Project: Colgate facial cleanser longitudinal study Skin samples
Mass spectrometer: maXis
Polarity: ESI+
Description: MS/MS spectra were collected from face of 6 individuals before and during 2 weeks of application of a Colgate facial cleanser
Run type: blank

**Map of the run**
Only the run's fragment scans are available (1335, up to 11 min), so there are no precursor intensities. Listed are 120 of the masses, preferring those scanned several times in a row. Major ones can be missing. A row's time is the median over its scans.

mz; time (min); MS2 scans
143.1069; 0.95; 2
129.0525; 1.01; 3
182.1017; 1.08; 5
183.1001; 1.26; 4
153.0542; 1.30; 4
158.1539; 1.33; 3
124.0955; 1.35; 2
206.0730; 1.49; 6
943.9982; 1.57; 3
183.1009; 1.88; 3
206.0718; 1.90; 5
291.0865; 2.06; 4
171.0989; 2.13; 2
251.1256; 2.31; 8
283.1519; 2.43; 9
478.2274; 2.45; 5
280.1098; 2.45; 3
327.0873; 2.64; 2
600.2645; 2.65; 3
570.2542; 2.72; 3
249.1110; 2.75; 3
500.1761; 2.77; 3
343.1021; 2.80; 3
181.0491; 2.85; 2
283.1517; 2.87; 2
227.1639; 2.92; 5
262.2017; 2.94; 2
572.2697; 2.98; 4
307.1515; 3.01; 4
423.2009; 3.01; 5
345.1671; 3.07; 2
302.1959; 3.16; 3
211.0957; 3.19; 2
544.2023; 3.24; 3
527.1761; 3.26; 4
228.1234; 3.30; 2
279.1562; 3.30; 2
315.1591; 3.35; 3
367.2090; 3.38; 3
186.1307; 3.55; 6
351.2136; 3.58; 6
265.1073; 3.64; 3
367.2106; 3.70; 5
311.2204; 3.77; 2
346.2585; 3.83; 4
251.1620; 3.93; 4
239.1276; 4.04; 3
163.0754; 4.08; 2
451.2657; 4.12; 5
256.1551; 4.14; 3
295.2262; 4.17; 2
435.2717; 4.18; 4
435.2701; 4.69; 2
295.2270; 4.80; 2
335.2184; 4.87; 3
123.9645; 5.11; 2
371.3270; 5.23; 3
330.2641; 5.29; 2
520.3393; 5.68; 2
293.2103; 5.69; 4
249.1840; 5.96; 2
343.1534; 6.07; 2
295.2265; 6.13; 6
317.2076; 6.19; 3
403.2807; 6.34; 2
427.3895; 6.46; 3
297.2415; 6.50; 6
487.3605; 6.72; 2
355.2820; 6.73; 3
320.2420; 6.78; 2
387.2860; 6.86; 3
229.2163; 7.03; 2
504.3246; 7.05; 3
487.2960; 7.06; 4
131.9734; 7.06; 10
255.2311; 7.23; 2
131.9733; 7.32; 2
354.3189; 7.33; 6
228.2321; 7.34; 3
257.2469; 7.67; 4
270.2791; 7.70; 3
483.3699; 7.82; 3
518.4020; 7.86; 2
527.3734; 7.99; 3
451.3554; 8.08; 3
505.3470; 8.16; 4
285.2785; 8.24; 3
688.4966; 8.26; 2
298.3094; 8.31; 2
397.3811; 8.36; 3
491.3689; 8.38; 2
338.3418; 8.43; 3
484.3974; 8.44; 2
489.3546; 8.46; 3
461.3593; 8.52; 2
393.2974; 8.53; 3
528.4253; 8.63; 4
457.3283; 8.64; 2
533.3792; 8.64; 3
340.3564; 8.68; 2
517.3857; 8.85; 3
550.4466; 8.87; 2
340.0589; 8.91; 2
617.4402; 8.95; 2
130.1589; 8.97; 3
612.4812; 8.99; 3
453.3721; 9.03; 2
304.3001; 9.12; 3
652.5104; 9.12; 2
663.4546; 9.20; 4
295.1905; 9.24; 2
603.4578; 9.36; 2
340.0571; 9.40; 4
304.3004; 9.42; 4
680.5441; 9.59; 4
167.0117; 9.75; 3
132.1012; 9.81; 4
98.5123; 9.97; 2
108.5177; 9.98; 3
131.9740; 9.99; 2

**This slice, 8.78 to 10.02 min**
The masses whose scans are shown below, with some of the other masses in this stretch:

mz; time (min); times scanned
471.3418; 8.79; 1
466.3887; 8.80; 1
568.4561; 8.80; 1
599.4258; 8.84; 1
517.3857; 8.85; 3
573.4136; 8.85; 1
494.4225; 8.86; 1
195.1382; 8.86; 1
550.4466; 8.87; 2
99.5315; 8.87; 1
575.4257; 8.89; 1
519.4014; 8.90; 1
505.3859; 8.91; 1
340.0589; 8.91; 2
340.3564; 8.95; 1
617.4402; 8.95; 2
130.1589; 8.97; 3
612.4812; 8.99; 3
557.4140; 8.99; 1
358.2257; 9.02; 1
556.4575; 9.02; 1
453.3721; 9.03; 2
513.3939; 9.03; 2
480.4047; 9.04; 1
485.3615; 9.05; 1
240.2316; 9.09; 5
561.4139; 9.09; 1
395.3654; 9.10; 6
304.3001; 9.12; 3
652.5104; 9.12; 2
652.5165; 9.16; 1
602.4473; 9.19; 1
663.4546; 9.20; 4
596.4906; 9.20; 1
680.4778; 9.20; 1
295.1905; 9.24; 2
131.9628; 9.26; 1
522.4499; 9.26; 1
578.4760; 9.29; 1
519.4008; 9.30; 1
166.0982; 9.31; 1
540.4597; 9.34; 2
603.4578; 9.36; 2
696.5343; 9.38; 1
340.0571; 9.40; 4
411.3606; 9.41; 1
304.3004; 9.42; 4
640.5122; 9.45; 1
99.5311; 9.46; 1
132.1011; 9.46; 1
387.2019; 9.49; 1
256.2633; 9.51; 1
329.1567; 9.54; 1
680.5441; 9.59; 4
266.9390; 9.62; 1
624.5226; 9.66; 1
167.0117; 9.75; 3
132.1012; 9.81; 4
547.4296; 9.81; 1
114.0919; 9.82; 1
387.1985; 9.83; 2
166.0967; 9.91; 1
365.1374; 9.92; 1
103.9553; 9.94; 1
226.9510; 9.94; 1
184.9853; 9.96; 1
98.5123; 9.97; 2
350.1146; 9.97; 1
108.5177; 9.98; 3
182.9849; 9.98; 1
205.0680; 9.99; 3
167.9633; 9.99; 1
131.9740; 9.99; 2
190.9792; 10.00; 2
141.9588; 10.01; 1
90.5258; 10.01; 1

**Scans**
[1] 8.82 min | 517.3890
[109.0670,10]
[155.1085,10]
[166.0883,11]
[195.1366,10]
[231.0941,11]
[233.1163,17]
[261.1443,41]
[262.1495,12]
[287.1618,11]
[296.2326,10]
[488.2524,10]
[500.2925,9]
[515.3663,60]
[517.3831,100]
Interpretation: Tentative composition C30H54NaO5+. This scan alone may not settle the call.

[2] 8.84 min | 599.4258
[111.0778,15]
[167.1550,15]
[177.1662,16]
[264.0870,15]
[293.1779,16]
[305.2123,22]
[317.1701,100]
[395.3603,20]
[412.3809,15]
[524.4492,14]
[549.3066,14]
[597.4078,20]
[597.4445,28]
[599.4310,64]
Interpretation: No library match. Formula candidates: C32H59N2O8+ 0.11. Low-mass fragments fit 167.1550 C10H19N2+.

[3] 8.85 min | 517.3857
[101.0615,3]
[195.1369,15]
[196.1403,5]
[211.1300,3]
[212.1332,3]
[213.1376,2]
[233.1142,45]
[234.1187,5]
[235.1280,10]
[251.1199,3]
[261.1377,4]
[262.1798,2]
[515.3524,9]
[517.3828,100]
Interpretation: C30H54NaO5+; most likely C30H54O5 as [M+Na]+. No structure assigned. This scan alone may not settle the call.
Peak formulas, by exact mass: 517.3828 precursor; 233.1142 C12H18NaO3+; 211.1300 C10H20NaO3+; 195.1369 C12H19O2+

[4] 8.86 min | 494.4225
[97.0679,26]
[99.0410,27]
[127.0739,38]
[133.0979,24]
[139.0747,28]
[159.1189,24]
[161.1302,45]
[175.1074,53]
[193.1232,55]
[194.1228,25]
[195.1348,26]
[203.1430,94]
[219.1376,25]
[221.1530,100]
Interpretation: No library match. Formula: undetermined.

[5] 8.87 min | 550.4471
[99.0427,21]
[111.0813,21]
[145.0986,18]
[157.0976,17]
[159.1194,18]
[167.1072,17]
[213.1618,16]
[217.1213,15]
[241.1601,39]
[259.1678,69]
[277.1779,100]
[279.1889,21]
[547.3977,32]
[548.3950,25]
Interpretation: Tentative composition C33H60NO5+.
Peak formulas, by exact mass: 277.1779 C17H25O3+; 259.1678 C17H23O2+; 241.1601 C17H21O+; 217.1213 C14H17O2+; 213.1618 C16H21+; 167.1072 C10H15O2+; 111.0813 C7H11O+; 99.0427 C5H7O2+

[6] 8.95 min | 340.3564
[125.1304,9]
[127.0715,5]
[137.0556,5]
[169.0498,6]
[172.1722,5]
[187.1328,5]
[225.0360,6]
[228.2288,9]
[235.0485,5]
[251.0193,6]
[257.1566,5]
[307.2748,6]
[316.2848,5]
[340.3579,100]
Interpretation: Tentative composition C22H46NO+. This scan alone may not settle the call.

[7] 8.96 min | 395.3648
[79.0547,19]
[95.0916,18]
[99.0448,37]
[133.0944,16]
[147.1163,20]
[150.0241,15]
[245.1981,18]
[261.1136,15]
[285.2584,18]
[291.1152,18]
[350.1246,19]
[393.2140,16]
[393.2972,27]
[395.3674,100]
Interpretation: Tentative composition C29H47+. This scan alone may not settle the call. Much of the strong signal is not assigned to this ion.

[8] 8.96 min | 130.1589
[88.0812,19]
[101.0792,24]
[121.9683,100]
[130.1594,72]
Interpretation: Tentative composition C8H20N+. Much of the strong signal is not assigned to this ion.

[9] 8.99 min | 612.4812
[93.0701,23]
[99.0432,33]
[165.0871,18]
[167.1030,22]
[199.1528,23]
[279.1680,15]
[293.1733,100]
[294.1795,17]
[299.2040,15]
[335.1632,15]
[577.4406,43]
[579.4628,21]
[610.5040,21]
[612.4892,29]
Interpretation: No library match. Formula: undetermined. Low-mass fragments fit 93.0701 C7H9+.

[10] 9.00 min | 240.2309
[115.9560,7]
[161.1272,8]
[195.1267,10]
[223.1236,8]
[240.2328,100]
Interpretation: Tentative composition C15H30NO+. This scan alone may not settle the call.

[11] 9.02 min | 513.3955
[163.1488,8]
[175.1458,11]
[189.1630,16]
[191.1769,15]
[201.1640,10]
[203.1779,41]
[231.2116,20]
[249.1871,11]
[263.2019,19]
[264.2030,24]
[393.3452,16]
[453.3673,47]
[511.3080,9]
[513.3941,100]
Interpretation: Tentative composition C33H53O4+.

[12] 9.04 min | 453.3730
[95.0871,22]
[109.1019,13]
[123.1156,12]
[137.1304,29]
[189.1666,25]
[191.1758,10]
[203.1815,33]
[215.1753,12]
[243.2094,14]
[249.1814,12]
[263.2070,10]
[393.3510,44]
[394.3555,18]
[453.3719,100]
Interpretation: Composition C31H49O2+; not identified further.

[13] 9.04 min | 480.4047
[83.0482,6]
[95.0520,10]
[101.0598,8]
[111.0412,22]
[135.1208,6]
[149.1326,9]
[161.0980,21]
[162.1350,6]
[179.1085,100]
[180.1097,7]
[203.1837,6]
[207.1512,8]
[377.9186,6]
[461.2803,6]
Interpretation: Tentative composition C29H54NO4+. Much of the strong signal is not assigned to this ion.

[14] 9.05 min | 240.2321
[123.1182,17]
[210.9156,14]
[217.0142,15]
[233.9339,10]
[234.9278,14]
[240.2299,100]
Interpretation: Tentative composition C15H30NO+.

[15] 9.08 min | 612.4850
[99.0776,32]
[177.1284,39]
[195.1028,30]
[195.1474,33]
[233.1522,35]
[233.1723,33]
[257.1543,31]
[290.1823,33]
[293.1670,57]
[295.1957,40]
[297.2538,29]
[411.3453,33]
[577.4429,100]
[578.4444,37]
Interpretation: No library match. Formula: undetermined.

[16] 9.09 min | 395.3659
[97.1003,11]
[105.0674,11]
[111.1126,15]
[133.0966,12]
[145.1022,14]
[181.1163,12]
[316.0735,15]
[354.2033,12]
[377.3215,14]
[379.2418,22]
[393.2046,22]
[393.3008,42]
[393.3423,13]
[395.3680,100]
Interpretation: Tentative composition C29H47+. This scan alone may not settle the call. Much of the strong signal is not assigned to this ion.

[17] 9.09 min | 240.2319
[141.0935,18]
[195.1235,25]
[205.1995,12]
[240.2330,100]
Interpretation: Tentative composition C15H30NO+. This scan alone may not settle the call.

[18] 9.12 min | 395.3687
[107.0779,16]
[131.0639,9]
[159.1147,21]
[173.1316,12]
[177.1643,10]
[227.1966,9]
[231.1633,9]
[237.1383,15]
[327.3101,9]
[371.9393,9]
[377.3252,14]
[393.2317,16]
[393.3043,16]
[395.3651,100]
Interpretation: Tentative composition C29H47+. This scan alone may not settle the call.

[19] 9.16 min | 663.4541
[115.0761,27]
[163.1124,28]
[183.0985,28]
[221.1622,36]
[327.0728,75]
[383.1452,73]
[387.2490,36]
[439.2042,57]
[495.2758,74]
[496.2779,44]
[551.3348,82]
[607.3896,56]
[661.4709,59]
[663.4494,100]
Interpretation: Composition C42H64O4P+; not identified further. Much of the strong signal is not assigned to this ion.

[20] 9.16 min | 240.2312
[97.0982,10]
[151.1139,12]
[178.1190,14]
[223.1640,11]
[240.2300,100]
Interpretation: Tentative composition C15H30NO+. This scan alone may not settle the call.

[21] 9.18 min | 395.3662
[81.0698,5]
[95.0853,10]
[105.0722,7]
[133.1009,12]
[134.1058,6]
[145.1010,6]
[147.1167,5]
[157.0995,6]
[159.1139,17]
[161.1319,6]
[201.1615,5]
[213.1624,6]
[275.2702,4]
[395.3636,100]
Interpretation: Tentative composition C29H47+. This scan alone may not settle the call.

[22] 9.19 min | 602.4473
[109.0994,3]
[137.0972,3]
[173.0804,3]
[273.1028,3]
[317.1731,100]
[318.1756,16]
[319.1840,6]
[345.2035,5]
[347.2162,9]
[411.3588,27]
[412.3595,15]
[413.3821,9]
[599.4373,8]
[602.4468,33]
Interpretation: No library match. Formula: undetermined.

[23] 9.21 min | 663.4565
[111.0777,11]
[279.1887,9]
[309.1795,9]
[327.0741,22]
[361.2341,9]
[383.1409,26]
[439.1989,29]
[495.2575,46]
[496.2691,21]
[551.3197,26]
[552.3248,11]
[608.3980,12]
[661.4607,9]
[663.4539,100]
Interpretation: Tentative composition C42H64O4P+.

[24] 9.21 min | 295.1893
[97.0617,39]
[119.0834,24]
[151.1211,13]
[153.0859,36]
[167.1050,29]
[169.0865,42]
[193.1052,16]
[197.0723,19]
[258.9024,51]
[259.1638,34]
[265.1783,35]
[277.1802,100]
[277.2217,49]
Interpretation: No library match. Formula: undetermined. Losses from the precursor: H2O to 277.1802, CH2O to 265.1783.

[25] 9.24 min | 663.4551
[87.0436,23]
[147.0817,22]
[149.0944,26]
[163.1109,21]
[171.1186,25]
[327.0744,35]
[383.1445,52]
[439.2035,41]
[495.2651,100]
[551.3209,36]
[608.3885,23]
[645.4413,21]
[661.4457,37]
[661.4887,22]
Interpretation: Composition C42H64O4P+; not identified further. This scan alone may not settle the call.

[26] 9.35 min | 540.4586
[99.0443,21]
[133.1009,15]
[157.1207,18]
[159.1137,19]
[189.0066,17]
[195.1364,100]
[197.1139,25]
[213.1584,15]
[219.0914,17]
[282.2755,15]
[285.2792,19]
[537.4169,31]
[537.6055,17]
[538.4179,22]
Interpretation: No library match. Formula: undetermined. Low-mass fragments fit 133.1009 C10H13+.

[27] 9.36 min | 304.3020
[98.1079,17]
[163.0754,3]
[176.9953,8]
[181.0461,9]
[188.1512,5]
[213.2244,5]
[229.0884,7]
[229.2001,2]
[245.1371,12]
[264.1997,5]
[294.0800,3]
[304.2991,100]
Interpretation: Tentative composition C21H38N+. This scan alone may not settle the call.

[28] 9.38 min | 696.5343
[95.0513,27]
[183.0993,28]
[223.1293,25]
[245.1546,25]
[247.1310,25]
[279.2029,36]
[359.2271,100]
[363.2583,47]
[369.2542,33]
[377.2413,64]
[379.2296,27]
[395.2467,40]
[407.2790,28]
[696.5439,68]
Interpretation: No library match. Formula: undetermined.

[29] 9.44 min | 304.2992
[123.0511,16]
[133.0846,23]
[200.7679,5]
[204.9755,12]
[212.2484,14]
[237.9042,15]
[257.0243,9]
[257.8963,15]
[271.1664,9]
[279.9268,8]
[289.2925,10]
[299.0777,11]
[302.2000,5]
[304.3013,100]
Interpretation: Tentative composition C21H38N+. This scan alone may not settle the call.

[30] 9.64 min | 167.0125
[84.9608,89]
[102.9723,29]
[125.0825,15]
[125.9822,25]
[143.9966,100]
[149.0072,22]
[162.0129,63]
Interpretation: Probably not a sample metabolite as such: calcium adduct ion, CaC5H7N2O2+.

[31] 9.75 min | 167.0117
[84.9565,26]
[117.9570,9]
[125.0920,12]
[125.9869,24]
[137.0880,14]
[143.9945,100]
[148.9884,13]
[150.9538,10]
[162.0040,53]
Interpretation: Probably not a sample metabolite as such: calcium adduct ion, CaC5H7N2O2+.

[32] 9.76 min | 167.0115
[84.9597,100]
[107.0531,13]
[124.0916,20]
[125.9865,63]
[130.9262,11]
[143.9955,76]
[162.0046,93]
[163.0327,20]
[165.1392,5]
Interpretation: Probably not a sample metabolite as such: calcium adduct ion, CaC5H7N2O2+. This scan alone may not settle the call.

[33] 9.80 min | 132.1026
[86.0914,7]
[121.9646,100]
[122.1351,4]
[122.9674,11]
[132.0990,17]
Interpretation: Tentative composition C6H14NO2+. This scan alone may not settle the call. Much of the strong signal is not assigned to this ion.

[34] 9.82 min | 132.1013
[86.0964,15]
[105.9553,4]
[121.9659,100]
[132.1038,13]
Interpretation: Tentative composition C6H14NO2+. This scan alone may not settle the call. Much of the strong signal is not assigned to this ion.

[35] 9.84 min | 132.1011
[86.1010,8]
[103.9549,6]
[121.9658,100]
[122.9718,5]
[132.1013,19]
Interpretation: Tentative composition C6H14NO2+. Much of the strong signal is not assigned to this ion.

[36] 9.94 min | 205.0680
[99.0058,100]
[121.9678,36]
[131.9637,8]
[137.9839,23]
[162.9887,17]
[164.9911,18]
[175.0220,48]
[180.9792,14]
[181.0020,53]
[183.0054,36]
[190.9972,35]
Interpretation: Tentative composition C6H14NaO6+. Much of the strong signal is not assigned to this ion.

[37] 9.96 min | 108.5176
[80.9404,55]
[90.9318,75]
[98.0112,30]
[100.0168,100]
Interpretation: Likely inorganic or metal-containing ion. This scan alone may not settle the call.

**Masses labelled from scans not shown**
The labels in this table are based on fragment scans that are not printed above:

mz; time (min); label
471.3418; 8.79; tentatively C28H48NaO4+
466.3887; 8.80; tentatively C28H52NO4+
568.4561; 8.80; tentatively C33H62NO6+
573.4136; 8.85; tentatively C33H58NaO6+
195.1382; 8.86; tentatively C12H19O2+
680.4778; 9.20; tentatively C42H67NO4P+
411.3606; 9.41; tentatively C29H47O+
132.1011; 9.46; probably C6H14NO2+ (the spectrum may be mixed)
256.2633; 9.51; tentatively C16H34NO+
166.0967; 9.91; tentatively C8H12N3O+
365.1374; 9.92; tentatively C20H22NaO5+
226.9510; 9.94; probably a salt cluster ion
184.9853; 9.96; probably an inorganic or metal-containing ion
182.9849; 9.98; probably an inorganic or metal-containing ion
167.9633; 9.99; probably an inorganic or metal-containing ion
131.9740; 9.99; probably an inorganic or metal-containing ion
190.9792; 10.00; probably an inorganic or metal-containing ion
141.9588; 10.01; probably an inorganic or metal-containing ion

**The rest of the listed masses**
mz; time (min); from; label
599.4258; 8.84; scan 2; unknown
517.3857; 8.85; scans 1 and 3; probably C30H54O5 [M+Na]+
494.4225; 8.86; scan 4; unknown
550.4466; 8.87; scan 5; tentatively C33H60NO5+
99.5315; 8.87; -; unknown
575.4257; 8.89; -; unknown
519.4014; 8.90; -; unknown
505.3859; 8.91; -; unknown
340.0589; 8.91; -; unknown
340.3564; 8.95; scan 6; tentatively C22H46NO+
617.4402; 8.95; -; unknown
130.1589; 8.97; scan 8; tentatively C8H20N+ (the spectrum may be mixed)
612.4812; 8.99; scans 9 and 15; unknown
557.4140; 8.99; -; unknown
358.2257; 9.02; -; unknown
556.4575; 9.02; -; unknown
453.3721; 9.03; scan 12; probably C31H49O2+
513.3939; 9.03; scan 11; tentatively C33H53O4+
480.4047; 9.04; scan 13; tentatively C29H54NO4+ (the spectrum may be mixed)
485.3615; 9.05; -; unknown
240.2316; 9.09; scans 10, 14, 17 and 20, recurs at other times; tentatively C15H30NO+ (perhaps background, or a peak's tail)
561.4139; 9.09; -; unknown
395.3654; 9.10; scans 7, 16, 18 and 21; tentatively C29H47+ (the spectrum may be mixed)
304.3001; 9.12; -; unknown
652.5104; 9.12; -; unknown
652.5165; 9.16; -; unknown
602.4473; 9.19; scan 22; unknown
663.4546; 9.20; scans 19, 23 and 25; probably C42H64O4P+ (the spectrum may be mixed)
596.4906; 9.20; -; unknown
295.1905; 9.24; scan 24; unknown
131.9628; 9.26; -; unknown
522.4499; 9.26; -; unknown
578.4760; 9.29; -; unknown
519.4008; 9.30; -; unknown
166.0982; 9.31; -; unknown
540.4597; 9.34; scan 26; unknown
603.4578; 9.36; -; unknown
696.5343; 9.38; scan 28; unknown
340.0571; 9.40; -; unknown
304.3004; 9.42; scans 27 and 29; tentatively C21H38N+
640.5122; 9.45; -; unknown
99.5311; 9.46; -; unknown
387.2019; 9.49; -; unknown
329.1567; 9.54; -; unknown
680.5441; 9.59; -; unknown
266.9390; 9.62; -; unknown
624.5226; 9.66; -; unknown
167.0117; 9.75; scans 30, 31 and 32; probably a calcium adduct ion
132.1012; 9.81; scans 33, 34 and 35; tentatively C6H14NO2+ (the spectrum may be mixed)
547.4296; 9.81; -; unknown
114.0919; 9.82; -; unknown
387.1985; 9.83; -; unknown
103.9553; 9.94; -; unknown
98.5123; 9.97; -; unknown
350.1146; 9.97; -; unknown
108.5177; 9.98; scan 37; probably an inorganic or metal-containing ion
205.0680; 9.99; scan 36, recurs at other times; tentatively C6H14NaO6+ (the spectrum may be mixed) (perhaps background, or a peak's tail)
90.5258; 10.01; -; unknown